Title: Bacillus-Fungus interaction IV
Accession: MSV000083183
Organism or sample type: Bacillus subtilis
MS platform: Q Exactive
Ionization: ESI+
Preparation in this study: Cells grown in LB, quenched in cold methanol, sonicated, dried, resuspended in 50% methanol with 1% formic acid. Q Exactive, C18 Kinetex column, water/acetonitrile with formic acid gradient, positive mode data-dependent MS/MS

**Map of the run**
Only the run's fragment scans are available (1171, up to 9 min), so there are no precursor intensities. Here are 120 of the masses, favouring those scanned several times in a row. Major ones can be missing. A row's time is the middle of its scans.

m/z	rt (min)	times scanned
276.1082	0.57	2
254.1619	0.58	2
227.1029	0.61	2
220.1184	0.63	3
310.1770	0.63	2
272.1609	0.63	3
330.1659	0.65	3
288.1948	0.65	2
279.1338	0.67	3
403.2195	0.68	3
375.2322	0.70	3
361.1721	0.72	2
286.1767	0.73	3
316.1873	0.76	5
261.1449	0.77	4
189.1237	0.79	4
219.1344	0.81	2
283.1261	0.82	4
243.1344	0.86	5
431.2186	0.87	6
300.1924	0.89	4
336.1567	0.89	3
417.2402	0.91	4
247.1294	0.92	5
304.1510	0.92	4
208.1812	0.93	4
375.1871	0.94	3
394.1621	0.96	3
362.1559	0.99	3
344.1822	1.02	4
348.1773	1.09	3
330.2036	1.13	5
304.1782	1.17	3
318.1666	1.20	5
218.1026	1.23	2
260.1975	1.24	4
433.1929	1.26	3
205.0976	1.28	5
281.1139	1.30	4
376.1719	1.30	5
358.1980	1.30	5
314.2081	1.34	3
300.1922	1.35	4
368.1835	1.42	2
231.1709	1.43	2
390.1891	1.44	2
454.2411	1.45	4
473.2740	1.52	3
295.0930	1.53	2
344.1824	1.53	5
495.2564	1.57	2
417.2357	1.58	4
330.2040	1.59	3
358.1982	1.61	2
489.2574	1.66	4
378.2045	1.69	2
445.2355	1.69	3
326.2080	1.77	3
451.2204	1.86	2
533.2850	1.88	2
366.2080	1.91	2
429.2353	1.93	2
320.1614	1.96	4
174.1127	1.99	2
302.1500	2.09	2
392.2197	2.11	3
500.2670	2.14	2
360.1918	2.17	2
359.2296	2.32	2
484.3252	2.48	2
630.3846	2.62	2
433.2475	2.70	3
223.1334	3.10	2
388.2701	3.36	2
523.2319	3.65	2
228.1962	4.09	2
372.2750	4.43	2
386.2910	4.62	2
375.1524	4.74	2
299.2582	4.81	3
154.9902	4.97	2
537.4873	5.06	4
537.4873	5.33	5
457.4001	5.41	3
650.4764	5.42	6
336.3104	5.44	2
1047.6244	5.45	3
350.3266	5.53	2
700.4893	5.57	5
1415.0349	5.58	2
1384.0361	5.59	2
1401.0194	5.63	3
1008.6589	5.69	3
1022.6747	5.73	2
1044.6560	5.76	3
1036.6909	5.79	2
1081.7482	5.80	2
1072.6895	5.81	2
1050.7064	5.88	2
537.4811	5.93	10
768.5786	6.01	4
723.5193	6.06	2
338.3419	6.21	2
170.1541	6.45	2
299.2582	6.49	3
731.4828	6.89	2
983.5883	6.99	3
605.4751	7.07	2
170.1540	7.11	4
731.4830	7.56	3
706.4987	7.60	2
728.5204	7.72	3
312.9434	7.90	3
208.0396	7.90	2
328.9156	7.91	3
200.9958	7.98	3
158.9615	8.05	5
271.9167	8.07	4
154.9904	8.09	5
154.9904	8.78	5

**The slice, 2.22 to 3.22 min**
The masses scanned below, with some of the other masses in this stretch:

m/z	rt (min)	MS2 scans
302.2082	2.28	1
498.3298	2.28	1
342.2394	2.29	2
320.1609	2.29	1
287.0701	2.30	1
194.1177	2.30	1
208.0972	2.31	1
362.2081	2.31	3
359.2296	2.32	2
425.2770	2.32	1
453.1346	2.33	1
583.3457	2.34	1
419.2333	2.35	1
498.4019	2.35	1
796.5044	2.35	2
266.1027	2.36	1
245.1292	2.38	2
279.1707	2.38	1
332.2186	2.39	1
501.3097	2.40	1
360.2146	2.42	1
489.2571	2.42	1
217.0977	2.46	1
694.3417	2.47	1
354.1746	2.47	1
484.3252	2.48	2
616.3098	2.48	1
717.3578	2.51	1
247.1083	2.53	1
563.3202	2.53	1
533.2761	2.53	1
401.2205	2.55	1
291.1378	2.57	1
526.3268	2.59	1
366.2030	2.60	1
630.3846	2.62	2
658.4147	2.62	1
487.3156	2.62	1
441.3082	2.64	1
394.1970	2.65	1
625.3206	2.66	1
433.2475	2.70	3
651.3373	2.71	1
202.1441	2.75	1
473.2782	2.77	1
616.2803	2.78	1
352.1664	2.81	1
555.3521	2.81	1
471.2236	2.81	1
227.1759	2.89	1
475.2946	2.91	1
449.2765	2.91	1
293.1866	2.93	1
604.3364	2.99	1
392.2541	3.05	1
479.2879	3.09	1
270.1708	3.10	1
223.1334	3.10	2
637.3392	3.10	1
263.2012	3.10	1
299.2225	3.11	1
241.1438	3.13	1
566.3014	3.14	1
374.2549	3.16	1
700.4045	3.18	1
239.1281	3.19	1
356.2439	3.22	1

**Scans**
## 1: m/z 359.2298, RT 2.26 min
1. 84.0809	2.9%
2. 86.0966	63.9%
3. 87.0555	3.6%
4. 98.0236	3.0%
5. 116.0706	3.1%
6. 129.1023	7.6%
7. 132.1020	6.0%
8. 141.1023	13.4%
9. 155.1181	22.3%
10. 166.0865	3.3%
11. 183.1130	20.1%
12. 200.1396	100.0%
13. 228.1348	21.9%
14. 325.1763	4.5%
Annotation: Tentatively Asn-Leu-Ile, CCC(C)C(NC(=O)C(CC(C)C)NC(=O)C(N)CC(N)=O)C(=O)O or a related isomer (C16H30N4O5, [M+H]+). (p = 0.52). Class: Polypeptides.
Annotated peaks:
  228.1348: C10H18N3O3+
  200.1396: C9H18N3O2+
  183.1130: C9H15N2O2+
  155.1181: C8H15N2O+
  141.1023: C7H13N2O+
  132.1020: C6H14NO2+
  129.1023: C6H13N2O+
  86.0966: C5H12N+

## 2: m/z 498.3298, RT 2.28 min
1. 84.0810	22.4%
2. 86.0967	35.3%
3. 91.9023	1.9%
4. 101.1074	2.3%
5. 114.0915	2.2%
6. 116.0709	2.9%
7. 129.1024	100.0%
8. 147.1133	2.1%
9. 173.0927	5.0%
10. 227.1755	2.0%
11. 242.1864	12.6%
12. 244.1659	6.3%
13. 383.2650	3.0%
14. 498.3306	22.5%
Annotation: Fragments with one fitting formula: 86.0967 C5H12N+, 84.0810 C5H10N+. Possible markers: 86.0967 (leucine or isoleucine immonium), 84.0810 (lysine or pipecolate immonium). No confident formula. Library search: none.

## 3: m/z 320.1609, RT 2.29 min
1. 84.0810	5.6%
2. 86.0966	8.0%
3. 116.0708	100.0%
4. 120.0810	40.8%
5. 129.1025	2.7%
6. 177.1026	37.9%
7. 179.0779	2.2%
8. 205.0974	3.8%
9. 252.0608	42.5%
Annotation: C16H22N3O4+; most likely C16H21N3O4 as [M+H]+. No structure assigned. (p = 0.97). Class: Carboxylic acids and derivatives.
Structure candidates for C16H21N3O4 [M+H]+, most likely first:
  0.46 Gly-Phe-Pro, NCC(=O)NC(Cc1ccccc1)C(=O)N1CCCC1C(=O)O
  0.09 Phe-Gly-Pro, NC(Cc1ccccc1)C(=O)NCC(=O)N1CCCC1C(=O)O
  0.45 not listed
Annotated peaks:
  177.1026: C10H13N2O+
  120.0810: C8H10N+
  116.0708: C5H10NO2+
  86.0966: C5H12N+
  84.0810: C5H10N+

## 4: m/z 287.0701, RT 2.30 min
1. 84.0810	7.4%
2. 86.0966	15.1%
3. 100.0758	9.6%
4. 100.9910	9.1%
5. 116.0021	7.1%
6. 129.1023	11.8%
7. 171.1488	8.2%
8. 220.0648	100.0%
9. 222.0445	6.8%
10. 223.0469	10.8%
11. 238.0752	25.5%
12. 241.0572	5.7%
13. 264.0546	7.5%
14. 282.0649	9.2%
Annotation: Fragments with one fitting formula: 86.0966 C5H12N+, 84.0810 C5H10N+. Possible markers: 86.0966 (leucine or isoleucine immonium). No confident formula. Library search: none.

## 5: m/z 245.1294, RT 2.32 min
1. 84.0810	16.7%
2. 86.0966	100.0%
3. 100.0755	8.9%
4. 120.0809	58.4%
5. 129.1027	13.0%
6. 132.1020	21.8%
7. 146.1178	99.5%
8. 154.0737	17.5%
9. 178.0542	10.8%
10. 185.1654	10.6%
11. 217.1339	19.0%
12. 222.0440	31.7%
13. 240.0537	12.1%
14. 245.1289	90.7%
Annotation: C14H17N2O2+; most likely C14H16N2O2 as [M+H]+. No structure assigned. (p = 0.95). Class: Carboxylic acids and derivatives.
Structure candidates for C14H16N2O2 [M+H]+, most likely first:
  0.24 cyclo(L-Phe-D-Pro), O=C1NC(Cc2ccccc2)C(=O)N2CCCC12
  0.76 not listed
Annotated peaks:
  245.1289: C14H17N2O2+ precursor
  217.1339: C13H17N2O+
  154.0737: C7H10N2O2+•
  129.1027: C6H13N2O+
  120.0809: C8H10N+
  100.0755: C5H10NO+
  86.0966: C5H12N+
  84.0810: C5H10N+

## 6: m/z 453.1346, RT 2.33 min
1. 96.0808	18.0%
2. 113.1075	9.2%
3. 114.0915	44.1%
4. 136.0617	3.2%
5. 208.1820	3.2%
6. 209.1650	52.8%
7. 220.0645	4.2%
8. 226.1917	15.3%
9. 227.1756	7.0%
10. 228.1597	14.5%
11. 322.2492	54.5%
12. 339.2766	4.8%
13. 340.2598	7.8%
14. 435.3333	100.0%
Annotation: Fragments with one fitting formula: 113.1075 C6H13N2+, 96.0808 C6H10N+. No confident formula. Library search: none.

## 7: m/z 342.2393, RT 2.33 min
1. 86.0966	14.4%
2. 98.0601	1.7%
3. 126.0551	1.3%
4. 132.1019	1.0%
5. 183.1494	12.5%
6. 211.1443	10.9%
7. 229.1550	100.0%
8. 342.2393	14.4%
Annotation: Putatively diprotin A (C17H31N3O4, [M+H]+): CCC(C)C(N)C(=O)N1CCCC1C(=O)NC(C(=O)O)C(C)CC Regioisomers cannot be ruled out by MS2. (Organic acids and derivatives > Carboxylic acids and derivatives).
Annotated peaks:
  342.2393: C17H32N3O4+ precursor
  229.1550: C11H21N2O3+
  211.1443: C11H19N2O2+
  183.1494: C10H19N2O+
  132.1019: C6H14NO2+
  126.0551: C6H8NO2+
  98.0601: C5H8NO+
  86.0966: C5H12N+

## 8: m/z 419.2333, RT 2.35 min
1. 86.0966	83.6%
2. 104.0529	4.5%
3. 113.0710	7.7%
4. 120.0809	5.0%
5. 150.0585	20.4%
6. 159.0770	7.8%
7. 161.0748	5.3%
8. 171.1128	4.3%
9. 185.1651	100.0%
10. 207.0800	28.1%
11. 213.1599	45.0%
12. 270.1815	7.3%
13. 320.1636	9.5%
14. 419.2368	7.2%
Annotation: C18H35N4O5S+; most likely C18H34N4O5S as [M+H]+. No structure assigned. (p = 0.86).
Annotated peaks:
  419.2368: C18H35N4O5S+ precursor
  320.1636: C13H26N3O4S+
  270.1815: C13H24N3O3+
  213.1599: C11H21N2O2+
  185.1651: C10H21N2O+
  171.1128: C8H15N2O2+
  161.0748: C6H13N2OS+
  159.0770: C6H11N2O3+
  150.0585: C5H12NO2S+
  120.0809: C8H10N+
  113.0710: C5H9N2O+
  104.0529: C4H10NS+
  86.0966: C5H12N+

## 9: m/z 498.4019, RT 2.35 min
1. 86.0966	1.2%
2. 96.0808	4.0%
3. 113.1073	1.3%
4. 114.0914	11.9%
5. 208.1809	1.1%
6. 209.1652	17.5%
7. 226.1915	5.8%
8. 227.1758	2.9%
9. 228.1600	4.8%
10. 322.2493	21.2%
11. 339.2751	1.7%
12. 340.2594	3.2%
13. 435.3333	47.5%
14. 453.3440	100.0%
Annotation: Mass differences fit C2H7N to 453.3440. No confident formula. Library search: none.

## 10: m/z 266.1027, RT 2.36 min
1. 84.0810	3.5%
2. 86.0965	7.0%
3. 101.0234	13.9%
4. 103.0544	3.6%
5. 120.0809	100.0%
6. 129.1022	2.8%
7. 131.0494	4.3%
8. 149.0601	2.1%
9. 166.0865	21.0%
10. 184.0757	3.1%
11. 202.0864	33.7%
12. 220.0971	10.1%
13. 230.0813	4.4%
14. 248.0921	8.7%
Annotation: [M+H]+ of C13H15NO5, probably N-succinyl-phenylalanine, O=C(O)CCC(=O)NC(Cc1ccccc1)C(=O)O. (p = 0.74). Class: Carboxylic acids and derivatives.
Structure candidates for C13H15NO5 [M+H]+, most likely first:
  0.74 N-succinyl-phenylalanine, O=C(O)CCC(=O)NC(Cc1ccccc1)C(=O)O
  0.26 not listed
Annotated peaks:
  248.0921: C13H14NO4+
  230.0813: C13H12NO3+
  220.0971: C12H14NO3+
  202.0864: C12H12NO2+
  166.0865: C9H12NO2+
  131.0494: C9H7O+
  120.0809: C8H10N+ phenylalanine immonium
  101.0234: C4H5O3+
  86.0965: C5H12N+

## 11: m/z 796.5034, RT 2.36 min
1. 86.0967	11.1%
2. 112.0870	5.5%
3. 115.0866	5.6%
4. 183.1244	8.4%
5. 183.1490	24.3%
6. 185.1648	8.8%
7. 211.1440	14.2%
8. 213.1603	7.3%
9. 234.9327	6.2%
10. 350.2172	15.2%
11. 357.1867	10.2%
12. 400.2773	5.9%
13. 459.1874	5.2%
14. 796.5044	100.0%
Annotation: C36H66N11O9+; most likely C36H65N11O9 as [M+H]+. No structure assigned. (p = 0.88). Class: Polypeptides.
Annotated peaks:
  796.5044: C36H66N11O9+ precursor
  459.1874: C24H29NO8+•
  213.1603: C11H21N2O2+
  211.1440: C11H19N2O2+
  185.1648: C10H21N2O+
  183.1490: C10H19N2O+
  183.1244: C8H15N4O+
  115.0866: C5H11N2O+
  112.0870: C5H10N3+
  86.0967: C5H12N+

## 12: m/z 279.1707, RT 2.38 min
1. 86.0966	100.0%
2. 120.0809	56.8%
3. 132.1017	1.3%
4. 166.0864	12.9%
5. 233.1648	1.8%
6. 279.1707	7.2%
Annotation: Tentatively H-Leu-Phe-OH, CC(C)CC(N)C(=O)NC(Cc1ccccc1)C(=O)O or a related isomer (C15H22N2O3, [M+H]+). (p = 0.53). Class: Carboxylic acids and derivatives.
Annotated peaks:
  279.1707: C15H23N2O3+ precursor
  166.0864: C9H12NO2+
  120.0809: C8H10N+
  86.0966: C5H12N+

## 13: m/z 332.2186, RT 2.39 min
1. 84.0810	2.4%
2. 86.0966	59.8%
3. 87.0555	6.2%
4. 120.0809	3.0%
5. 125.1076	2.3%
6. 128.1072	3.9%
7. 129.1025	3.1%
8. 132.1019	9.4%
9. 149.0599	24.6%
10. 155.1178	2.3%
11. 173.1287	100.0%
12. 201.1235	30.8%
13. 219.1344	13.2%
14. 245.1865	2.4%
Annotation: C15H30N3O5+; most likely C15H29N3O5 as [M+H]+. No structure assigned. (p = 0.96). Class: Carboxylic acids and derivatives.
Structure candidates for C15H29N3O5 [M+H]+, most likely first:
  0.16 Ser-Ile-Ile, CCC(C)C(NC(=O)C(NC(=O)C(N)CO)C(C)CC)C(=O)O
  0.10 Ser-Ile-Leu, CCC(C)C(NC(=O)C(N)CO)C(=O)NC(CC(C)C)C(=O)O
  0.04 Ser-Leu-Leu, CC(C)CC(NC(=O)C(CC(C)C)NC(=O)C(N)CO)C(=O)O
  0.04 Ser-Leu-Ile, CCC(C)C(NC(=O)C(CC(C)C)NC(=O)C(N)CO)C(=O)O
  0.66 not listed
Annotated peaks:
  219.1344: C9H19N2O4+
  201.1235: C9H17N2O3+
  173.1287: C8H17N2O2+
  149.0599: C9H9O2+
  132.1019: C6H14NO2+
  87.0555: C3H7N2O+
  86.0966: C5H12N+

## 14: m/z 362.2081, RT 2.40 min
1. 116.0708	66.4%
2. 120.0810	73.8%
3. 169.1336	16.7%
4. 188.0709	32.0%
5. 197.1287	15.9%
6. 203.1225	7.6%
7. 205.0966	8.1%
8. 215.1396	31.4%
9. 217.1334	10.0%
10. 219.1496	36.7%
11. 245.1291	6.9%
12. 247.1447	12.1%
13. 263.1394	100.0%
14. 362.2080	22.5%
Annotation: C19H28N3O4+; most likely C19H27N3O4 as [M+H]+. No structure assigned. (p = 0.96).
Structure candidates for C19H27N3O4 [M+H]+, most likely first:
  0.49 Val-Pro-Phe, CC(C)C(N)C(=O)N1CCCC1C(=O)NC(Cc1ccccc1)C(=O)O
  0.04 Val-Phe-Pro, CC(C)C(N)C(=O)NC(Cc1ccccc1)C(=O)N1CCCC1C(=O)O
  0.04 Phe-Pro-Val, CC(C)C(NC(=O)C1CCCN1C(=O)C(N)Cc1ccccc1)C(=O)O
  0.43 not listed
Annotated peaks:
  362.2080: C19H28N3O4+ precursor
  263.1394: C14H19N2O3+
  247.1447: C14H19N2O2+
  245.1291: C14H17N2O2+
  219.1496: C13H19N2O+
  217.1334: C13H17N2O+
  215.1396: C10H19N2O3+
  205.0966: C11H13N2O2+
  197.1287: C10H17N2O2+
  188.0709: C11H10NO2+
  169.1336: C9H17N2O+
  120.0810: C8H10N+
  116.0708: C5H10NO2+

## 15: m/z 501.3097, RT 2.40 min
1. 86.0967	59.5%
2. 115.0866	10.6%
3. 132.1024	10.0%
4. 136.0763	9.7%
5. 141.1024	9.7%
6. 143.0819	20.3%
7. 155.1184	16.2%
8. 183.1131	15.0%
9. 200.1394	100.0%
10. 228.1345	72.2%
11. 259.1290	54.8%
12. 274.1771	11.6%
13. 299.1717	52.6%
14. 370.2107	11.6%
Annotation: Fragments with one fitting formula: 155.1184 C8H15N2O+, 143.0819 C6H11N2O2+, 136.0763 C8H10NO+, 132.1024 C6H14NO2+, 115.0866 C5H11N2O+, 86.0967 C5H12N+. Possible markers: 86.0967 (leucine or isoleucine immonium). No confident formula. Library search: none.

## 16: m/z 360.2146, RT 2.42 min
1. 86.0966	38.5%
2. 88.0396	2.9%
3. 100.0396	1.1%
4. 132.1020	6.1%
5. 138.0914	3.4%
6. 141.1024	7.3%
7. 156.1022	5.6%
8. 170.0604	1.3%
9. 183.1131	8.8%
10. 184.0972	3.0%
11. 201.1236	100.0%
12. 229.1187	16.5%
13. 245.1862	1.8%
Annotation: C16H30N3O6+; most likely C16H29N3O6 as [M+H]+. No structure assigned. (p = 0.95).
Structure candidates for C16H29N3O6 [M+H]+, most likely first:
  0.13 Ile-Asp-Ile, CCC(C)C(N)C(=O)NC(CC(=O)O)C(=O)NC(C(=O)O)C(C)CC
  0.08 Leu-Asp-Ile, CCC(C)C(NC(=O)C(CC(=O)O)NC(=O)C(N)CC(C)C)C(=O)O
  0.06 Ile-Asp-Leu, CCC(C)C(N)C(=O)NC(CC(=O)O)C(=O)NC(CC(C)C)C(=O)O
  0.06 Leu-Asp-Leu, CC(C)CC(N)C(=O)NC(CC(=O)O)C(=O)NC(CC(C)C)C(=O)O
  0.67 not listed
Annotated peaks:
  229.1187: C10H17N2O4+
  201.1236: C9H17N2O3+
  183.1131: C9H15N2O2+
  156.1022: C8H14NO2+
  141.1024: C7H13N2O+
  132.1020: C6H14NO2+
  86.0966: C5H12N+

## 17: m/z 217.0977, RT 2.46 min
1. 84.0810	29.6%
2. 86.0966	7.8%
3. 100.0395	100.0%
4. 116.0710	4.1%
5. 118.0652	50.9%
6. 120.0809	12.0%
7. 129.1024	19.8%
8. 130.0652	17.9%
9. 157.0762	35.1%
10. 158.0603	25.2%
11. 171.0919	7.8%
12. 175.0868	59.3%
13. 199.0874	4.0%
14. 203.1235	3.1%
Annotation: Tentatively N-Acetyl-beta-oxotryptamine, CC(=O)NCC(=O)c1c[nH]c2ccccc12 (C12H12N2O2, [M+H]+). (p = 0.68).
Structure candidates for C12H12N2O2 [M+H]+, most likely first:
  0.68 N-Acetyl-beta-oxotryptamine, CC(=O)NCC(=O)c1c[nH]c2ccccc12
  0.04 N-[(1S)-1-(1H-indol-3-yl)-2-oxoethyl]acetamide, CC(=O)NC(C=O)c1c[nH]c2ccccc12
  0.28 not listed
Annotated peaks:
  175.0868: C10H11N2O+
  171.0919: C11H11N2+
  158.0603: C10H8NO+
  157.0762: C10H9N2+
  130.0652: C9H8N+
  120.0809: C8H10N+
  118.0652: C8H8N+
  100.0395: C4H6NO2+

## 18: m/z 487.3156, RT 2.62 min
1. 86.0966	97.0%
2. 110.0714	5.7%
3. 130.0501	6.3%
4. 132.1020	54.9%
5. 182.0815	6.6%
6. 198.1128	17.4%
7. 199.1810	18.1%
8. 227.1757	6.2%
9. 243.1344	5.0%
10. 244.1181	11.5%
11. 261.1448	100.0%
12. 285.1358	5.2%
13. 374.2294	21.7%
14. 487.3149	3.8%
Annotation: Fragments with one fitting formula: 130.0501 C5H8NO3+, 86.0966 C5H12N+. Possible markers: 86.0966 (leucine or isoleucine immonium). No confident formula. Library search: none.

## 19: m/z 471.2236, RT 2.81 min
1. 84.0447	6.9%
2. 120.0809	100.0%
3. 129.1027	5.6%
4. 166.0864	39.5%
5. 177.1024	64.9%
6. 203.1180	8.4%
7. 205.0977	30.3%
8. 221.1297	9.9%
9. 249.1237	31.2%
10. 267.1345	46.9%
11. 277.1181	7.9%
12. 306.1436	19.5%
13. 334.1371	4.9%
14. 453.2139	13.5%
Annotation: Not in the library, but it fragments like PheGlyGlyPhe (NC(Cc1ccccc1)C(=O)NCC(=O)NCC(=O)NC(Cc1ccccc1)C(=O)O) offset by +44.0262 = +C2H4O. Formula C24H30N4O6, [M+H]+. The link is tentative.
Annotated peaks:
  453.2139: C24H29N4O5+
  306.1436: C15H20N3O4+
  267.1345: C13H19N2O4+
  249.1237: C13H17N2O3+
  221.1297: C12H17N2O2+
  205.0977: C11H13N2O2+
  177.1024: C10H13N2O+
  166.0864: C9H12NO2+
  120.0809: C8H10N+

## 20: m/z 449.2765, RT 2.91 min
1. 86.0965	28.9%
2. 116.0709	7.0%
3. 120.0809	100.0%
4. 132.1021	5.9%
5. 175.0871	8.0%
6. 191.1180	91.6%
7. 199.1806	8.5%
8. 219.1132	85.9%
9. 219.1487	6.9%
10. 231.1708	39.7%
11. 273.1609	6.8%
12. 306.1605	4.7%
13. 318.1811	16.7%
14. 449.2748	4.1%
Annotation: C23H37N4O5+; most likely C23H36N4O5 as [M+H]+. No structure assigned. (p = 0.96). Class: Polypeptides.
Annotated peaks:
  449.2748: C23H37N4O5+ precursor
  318.1811: C17H24N3O3+
  273.1609: C16H21N2O2+
  231.1708: C11H23N2O3+
  219.1487: C13H19N2O+
  219.1132: C12H15N2O2+
  199.1806: C11H23N2O+
  191.1180: C11H15N2O+
  175.0871: C10H11N2O+
  132.1021: C6H14NO2+
  120.0809: C8H10N+
  116.0709: C5H10NO2+
  86.0965: C5H12N+

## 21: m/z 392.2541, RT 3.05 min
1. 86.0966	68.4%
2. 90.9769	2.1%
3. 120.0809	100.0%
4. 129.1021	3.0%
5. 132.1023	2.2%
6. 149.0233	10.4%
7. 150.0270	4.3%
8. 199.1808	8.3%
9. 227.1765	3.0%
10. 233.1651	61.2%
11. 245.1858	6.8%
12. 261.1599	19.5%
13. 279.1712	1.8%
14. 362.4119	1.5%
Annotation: Tentatively Phe-Leu-Ile, CCC(C)C(NC(=O)C(CC(C)C)NC(=O)C(N)Cc1ccccc1)C(=O)O or a related isomer (C21H33N3O4, [M+H]+). (p = 0.52). Class: Polypeptides.
Annotated peaks:
  261.1599: C15H21N2O2+
  245.1858: C12H25N2O3+
  233.1651: C14H21N2O+
  199.1808: C11H23N2O+
  149.0233: C8H5O3+
  120.0809: C8H10N+
  86.0966: C5H12N+

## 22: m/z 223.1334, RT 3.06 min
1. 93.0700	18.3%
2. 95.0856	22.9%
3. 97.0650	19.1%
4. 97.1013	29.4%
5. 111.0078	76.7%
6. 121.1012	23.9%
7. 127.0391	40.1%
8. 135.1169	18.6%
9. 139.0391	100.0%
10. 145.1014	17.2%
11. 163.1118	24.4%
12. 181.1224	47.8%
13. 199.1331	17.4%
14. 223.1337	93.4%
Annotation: The ion is C13H19O3+. (p = 0.92).
Annotated peaks:
  223.1337: C13H19O3+ precursor
  181.1224: C11H17O2+
  163.1118: C11H15O+
  145.1014: C11H13+
  139.0391: C7H7O3+
  135.1169: C10H15+
  127.0391: C6H7O3+
  121.1012: C9H13+
  111.0078: C5H3O3+
  97.1013: C7H13+
  97.0650: C6H9O+
  95.0856: C7H11+
  93.0700: C7H9+

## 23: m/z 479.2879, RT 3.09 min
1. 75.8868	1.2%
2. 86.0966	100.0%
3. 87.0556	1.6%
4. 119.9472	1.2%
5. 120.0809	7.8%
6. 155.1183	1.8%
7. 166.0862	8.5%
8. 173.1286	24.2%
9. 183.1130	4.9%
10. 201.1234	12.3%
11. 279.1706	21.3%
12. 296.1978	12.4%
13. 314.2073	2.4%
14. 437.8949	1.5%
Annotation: C24H39N4O6+; most likely C24H38N4O6 as [M+H]+. No structure assigned. (p = 0.96). Class: Polypeptides.
Structure candidates for C24H38N4O6 [M+H]+, most likely first:
  0.14 CCC(C)C(NC(=O)C(NC(=O)C(N)C(C)O)C(C)C)C(=O)NC(Cc1ccccc1)C(=O)O (in silico)
  0.05 CC(C)CC(NC(=O)C(NC(=O)C(N)C(C)O)C(C)C)C(=O)NC(Cc1ccccc1)C(=O)O (in silico)
  0.81 not listed
Annotated peaks:
  296.1978: C15H26N3O3+
  279.1706: C15H23N2O3+
  201.1234: C9H17N2O3+
  183.1130: C9H15N2O2+
  173.1286: C8H17N2O2+
  166.0862: C9H12NO2+
  120.0809: C8H10N+
  86.0966: C5H12N+

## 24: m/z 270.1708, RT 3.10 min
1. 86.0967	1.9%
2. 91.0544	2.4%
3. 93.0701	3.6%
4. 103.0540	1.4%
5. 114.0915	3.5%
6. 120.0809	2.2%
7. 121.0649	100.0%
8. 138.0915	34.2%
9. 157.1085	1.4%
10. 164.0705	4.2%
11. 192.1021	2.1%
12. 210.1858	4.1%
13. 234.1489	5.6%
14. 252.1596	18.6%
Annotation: C14H24NO4+; most likely C14H23NO4 as [M+H]+. No structure assigned. (p = 0.80).
Annotated peaks:
  252.1596: C14H22NO3+
  234.1489: C14H20NO2+
  138.0915: C8H12NO+
  121.0649: C8H9O+

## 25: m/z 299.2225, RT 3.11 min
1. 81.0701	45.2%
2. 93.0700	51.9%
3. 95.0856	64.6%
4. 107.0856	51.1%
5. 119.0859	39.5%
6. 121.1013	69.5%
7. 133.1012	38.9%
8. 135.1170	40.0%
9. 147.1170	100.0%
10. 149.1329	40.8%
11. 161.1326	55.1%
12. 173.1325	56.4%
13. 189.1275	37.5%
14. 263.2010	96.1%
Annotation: Tentative composition C17H31O4+. (p = 0.78).
Annotated peaks:
  263.2010: C17H27O2+
  161.1326: C12H17+
  149.1329: C11H17+
  147.1170: C11H15+
  135.1170: C10H15+
  133.1012: C10H13+
  121.1013: C9H13+
  119.0859: C9H11+
  107.0856: C8H11+
  95.0856: C7H11+
  93.0700: C7H9+
  81.0701: C6H9+

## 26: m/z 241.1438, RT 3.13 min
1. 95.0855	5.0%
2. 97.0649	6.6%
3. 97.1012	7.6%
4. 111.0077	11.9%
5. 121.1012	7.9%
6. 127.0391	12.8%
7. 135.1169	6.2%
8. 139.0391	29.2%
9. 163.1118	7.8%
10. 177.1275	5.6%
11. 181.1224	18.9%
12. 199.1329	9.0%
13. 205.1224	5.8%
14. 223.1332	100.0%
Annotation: C13H21O4+; most likely C13H20O4 as [M+H]+. No structure assigned. (p = 0.97).
Structure candidates for C13H20O4 [M+H]+, most likely first:
  0.08 O=c1cc(O)cc(CCCCCCCCO)o1 (in silico)
  0.03 CC(O)CCCCCCc1cc(O)cc(=O)o1 (in silico)
  0.89 not listed
Annotated peaks:
  223.1332: C13H19O3+
  205.1224: C13H17O2+
  199.1329: C11H19O3+
  181.1224: C11H17O2+
  177.1275: C12H17O+
  163.1118: C11H15O+
  139.0391: C7H7O3+
  135.1169: C10H15+
  127.0391: C6H7O3+
  121.1012: C9H13+
  111.0077: C5H3O3+
  97.1012: C7H13+
  97.0649: C6H9O+
  95.0855: C7H11+

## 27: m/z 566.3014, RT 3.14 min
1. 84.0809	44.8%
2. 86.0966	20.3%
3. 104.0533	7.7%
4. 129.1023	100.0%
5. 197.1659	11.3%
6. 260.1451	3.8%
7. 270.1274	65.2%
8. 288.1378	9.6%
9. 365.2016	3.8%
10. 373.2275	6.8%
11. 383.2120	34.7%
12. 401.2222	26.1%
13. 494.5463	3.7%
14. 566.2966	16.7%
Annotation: C27H44N5O6S+; most likely C27H43N5O6S as [M+H]+. No structure assigned. (p = 0.87). Class: Polypeptides.
Annotated peaks:
  566.2966: C27H44N5O6S+ precursor
  197.1659: C11H21N2O+
  129.1023: C6H13N2O+
  104.0533: C4H10NS+
  86.0966: C5H12N+
  84.0809: C5H10N+

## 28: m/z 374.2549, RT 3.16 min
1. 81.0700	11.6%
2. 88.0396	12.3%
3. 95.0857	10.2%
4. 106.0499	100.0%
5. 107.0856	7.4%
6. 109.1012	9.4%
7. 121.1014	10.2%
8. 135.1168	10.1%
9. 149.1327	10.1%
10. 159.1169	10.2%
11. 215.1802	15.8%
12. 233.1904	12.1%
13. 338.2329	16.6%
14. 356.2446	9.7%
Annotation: C19H36NO6+; most likely C19H35NO6 as [M+H]+. No structure assigned. (p = 0.99).
Annotated peaks:
  356.2446: C19H34NO5+
  338.2329: C19H32NO4+
  233.1904: C16H25O+
  215.1802: C16H23+
  159.1169: C12H15+
  149.1327: C11H17+
  135.1168: C10H15+
  121.1014: C9H13+
  109.1012: C8H13+
  107.0856: C8H11+
  106.0499: C3H8NO3+
  95.0857: C7H11+
  88.0396: C3H6NO2+
  81.0700: C6H9+

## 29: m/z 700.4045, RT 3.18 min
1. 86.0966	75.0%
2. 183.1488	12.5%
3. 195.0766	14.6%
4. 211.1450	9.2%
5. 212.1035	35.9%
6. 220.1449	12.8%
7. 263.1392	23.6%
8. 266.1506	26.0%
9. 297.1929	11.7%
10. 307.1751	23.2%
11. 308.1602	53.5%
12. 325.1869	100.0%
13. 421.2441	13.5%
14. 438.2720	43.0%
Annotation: C35H54N7O8+; most likely C35H53N7O8 as [M+H]+. No structure assigned. (p = 0.96).
Annotated peaks:
  438.2720: C21H36N5O5+
  421.2441: C21H33N4O5+
  308.1602: C15H22N3O4+
  266.1506: C13H20N3O3+
  263.1392: C14H19N2O3+
  220.1449: C12H18N3O+
  212.1035: C9H14N3O3+
  211.1450: C11H19N2O2+
  195.0766: C9H11N2O3+
  183.1488: C10H19N2O+
  86.0966: C5H12N+

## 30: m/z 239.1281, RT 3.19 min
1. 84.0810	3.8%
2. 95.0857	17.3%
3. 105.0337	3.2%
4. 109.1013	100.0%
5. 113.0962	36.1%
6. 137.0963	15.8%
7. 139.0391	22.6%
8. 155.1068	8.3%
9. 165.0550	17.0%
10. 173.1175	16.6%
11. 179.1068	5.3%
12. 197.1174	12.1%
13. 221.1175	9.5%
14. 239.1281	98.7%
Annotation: C13H19O4+; most likely C13H18O4 as [M+H]+. No structure assigned. (p = 0.77).
Annotated peaks:
  239.1281: C13H19O4+ precursor
  221.1175: C13H17O3+
  197.1174: C11H17O3+
  179.1068: C11H15O2+
  173.1175: C9H17O3+
  165.0550: C9H9O3+
  155.1068: C9H15O2+
  139.0391: C7H7O3+
  137.0963: C9H13O+
  113.0962: C7H13O+
  109.1013: C8H13+
  95.0857: C7H11+

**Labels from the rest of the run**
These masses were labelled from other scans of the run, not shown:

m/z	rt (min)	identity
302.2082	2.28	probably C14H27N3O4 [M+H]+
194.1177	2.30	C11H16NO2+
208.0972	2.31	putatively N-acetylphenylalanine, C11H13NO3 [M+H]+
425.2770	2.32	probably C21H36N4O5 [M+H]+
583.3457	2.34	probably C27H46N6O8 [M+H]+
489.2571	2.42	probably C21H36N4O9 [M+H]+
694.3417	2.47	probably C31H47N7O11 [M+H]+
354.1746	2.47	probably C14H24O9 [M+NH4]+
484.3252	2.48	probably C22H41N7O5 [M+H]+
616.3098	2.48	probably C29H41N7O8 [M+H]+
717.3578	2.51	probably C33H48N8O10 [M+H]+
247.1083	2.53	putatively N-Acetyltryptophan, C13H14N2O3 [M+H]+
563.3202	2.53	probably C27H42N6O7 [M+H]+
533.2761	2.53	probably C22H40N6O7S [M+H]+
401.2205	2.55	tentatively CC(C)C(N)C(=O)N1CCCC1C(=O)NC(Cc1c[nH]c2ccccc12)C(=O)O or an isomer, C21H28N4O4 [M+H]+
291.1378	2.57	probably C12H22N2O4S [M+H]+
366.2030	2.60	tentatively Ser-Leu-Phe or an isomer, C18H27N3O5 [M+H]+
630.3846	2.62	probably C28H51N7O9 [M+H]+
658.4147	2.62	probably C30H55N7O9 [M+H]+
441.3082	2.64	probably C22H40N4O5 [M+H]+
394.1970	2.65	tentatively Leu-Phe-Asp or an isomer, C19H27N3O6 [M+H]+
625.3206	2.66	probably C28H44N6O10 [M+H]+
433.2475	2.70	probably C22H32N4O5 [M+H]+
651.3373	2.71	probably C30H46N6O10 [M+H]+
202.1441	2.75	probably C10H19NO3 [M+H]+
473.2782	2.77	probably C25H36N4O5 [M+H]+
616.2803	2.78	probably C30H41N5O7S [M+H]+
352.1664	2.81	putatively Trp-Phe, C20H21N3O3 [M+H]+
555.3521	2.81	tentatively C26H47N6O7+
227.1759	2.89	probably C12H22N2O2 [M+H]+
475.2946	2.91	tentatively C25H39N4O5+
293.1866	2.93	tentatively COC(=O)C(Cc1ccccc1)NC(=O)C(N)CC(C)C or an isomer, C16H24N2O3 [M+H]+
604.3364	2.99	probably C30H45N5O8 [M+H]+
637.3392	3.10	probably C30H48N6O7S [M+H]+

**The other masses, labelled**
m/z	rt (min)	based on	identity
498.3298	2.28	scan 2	no label
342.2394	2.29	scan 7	putatively diprotin A or an isomer, C17H31N3O4 [M+H]+
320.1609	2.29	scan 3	probably C16H21N3O4 [M+H]+
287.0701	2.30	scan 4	no label
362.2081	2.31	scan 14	probably C19H27N3O4 [M+H]+
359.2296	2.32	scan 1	tentatively Asn-Leu-Ile or an isomer, C16H30N4O5 [M+H]+
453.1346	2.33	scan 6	no label
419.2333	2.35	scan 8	probably C18H34N4O5S [M+H]+
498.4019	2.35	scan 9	no label
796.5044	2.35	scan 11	probably C36H65N11O9 [M+H]+
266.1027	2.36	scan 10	likely N-succinyl-phenylalanine, C13H15NO5 [M+H]+
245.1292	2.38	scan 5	probably C14H16N2O2 [M+H]+
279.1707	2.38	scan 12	tentatively H-Leu-Phe-OH or an isomer, C15H22N2O3 [M+H]+
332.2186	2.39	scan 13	probably C15H29N3O5 [M+H]+
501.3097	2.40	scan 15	no label
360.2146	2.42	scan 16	probably C16H29N3O6 [M+H]+
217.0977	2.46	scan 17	tentatively N-Acetyl-beta-oxotryptamine, C12H12N2O2 [M+H]+
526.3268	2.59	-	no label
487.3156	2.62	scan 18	no label
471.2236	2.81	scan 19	probably C24H30N4O6 [M+H]+
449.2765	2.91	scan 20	probably C23H36N4O5 [M+H]+
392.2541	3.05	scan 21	tentatively Phe-Leu-Ile or an isomer, C21H33N3O4 [M+H]+
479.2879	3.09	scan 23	probably C24H38N4O6 [M+H]+
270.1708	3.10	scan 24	probably C14H23NO4 [M+H]+
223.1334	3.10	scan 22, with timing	probably [M+H-H2O]+ of the molecule that gives 241.1438 (C13H20O4)
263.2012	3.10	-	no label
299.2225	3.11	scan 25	tentatively C17H31O4+
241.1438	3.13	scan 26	probably C13H20O4 [M+H]+
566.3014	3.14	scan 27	probably C27H43N5O6S [M+H]+
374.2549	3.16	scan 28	probably C19H35NO6 [M+H]+
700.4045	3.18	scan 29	probably C35H53N7O8 [M+H]+
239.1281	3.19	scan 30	probably C13H18O4 [M+H]+
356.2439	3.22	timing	probably [M+H-H2O]+ of the molecule that gives 374.2549 (C19H35NO6)

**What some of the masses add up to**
- At 3.13 min, 2 masses probably come from one molecule, C13H20O4: 241.1438 [M+H]+ and 223.1334 [M+H-H2O]+.
- At 3.16 min, 2 masses probably come from one molecule, C19H35NO6: 374.2549 [M+H]+ and 356.2439 [M+H-H2O]+.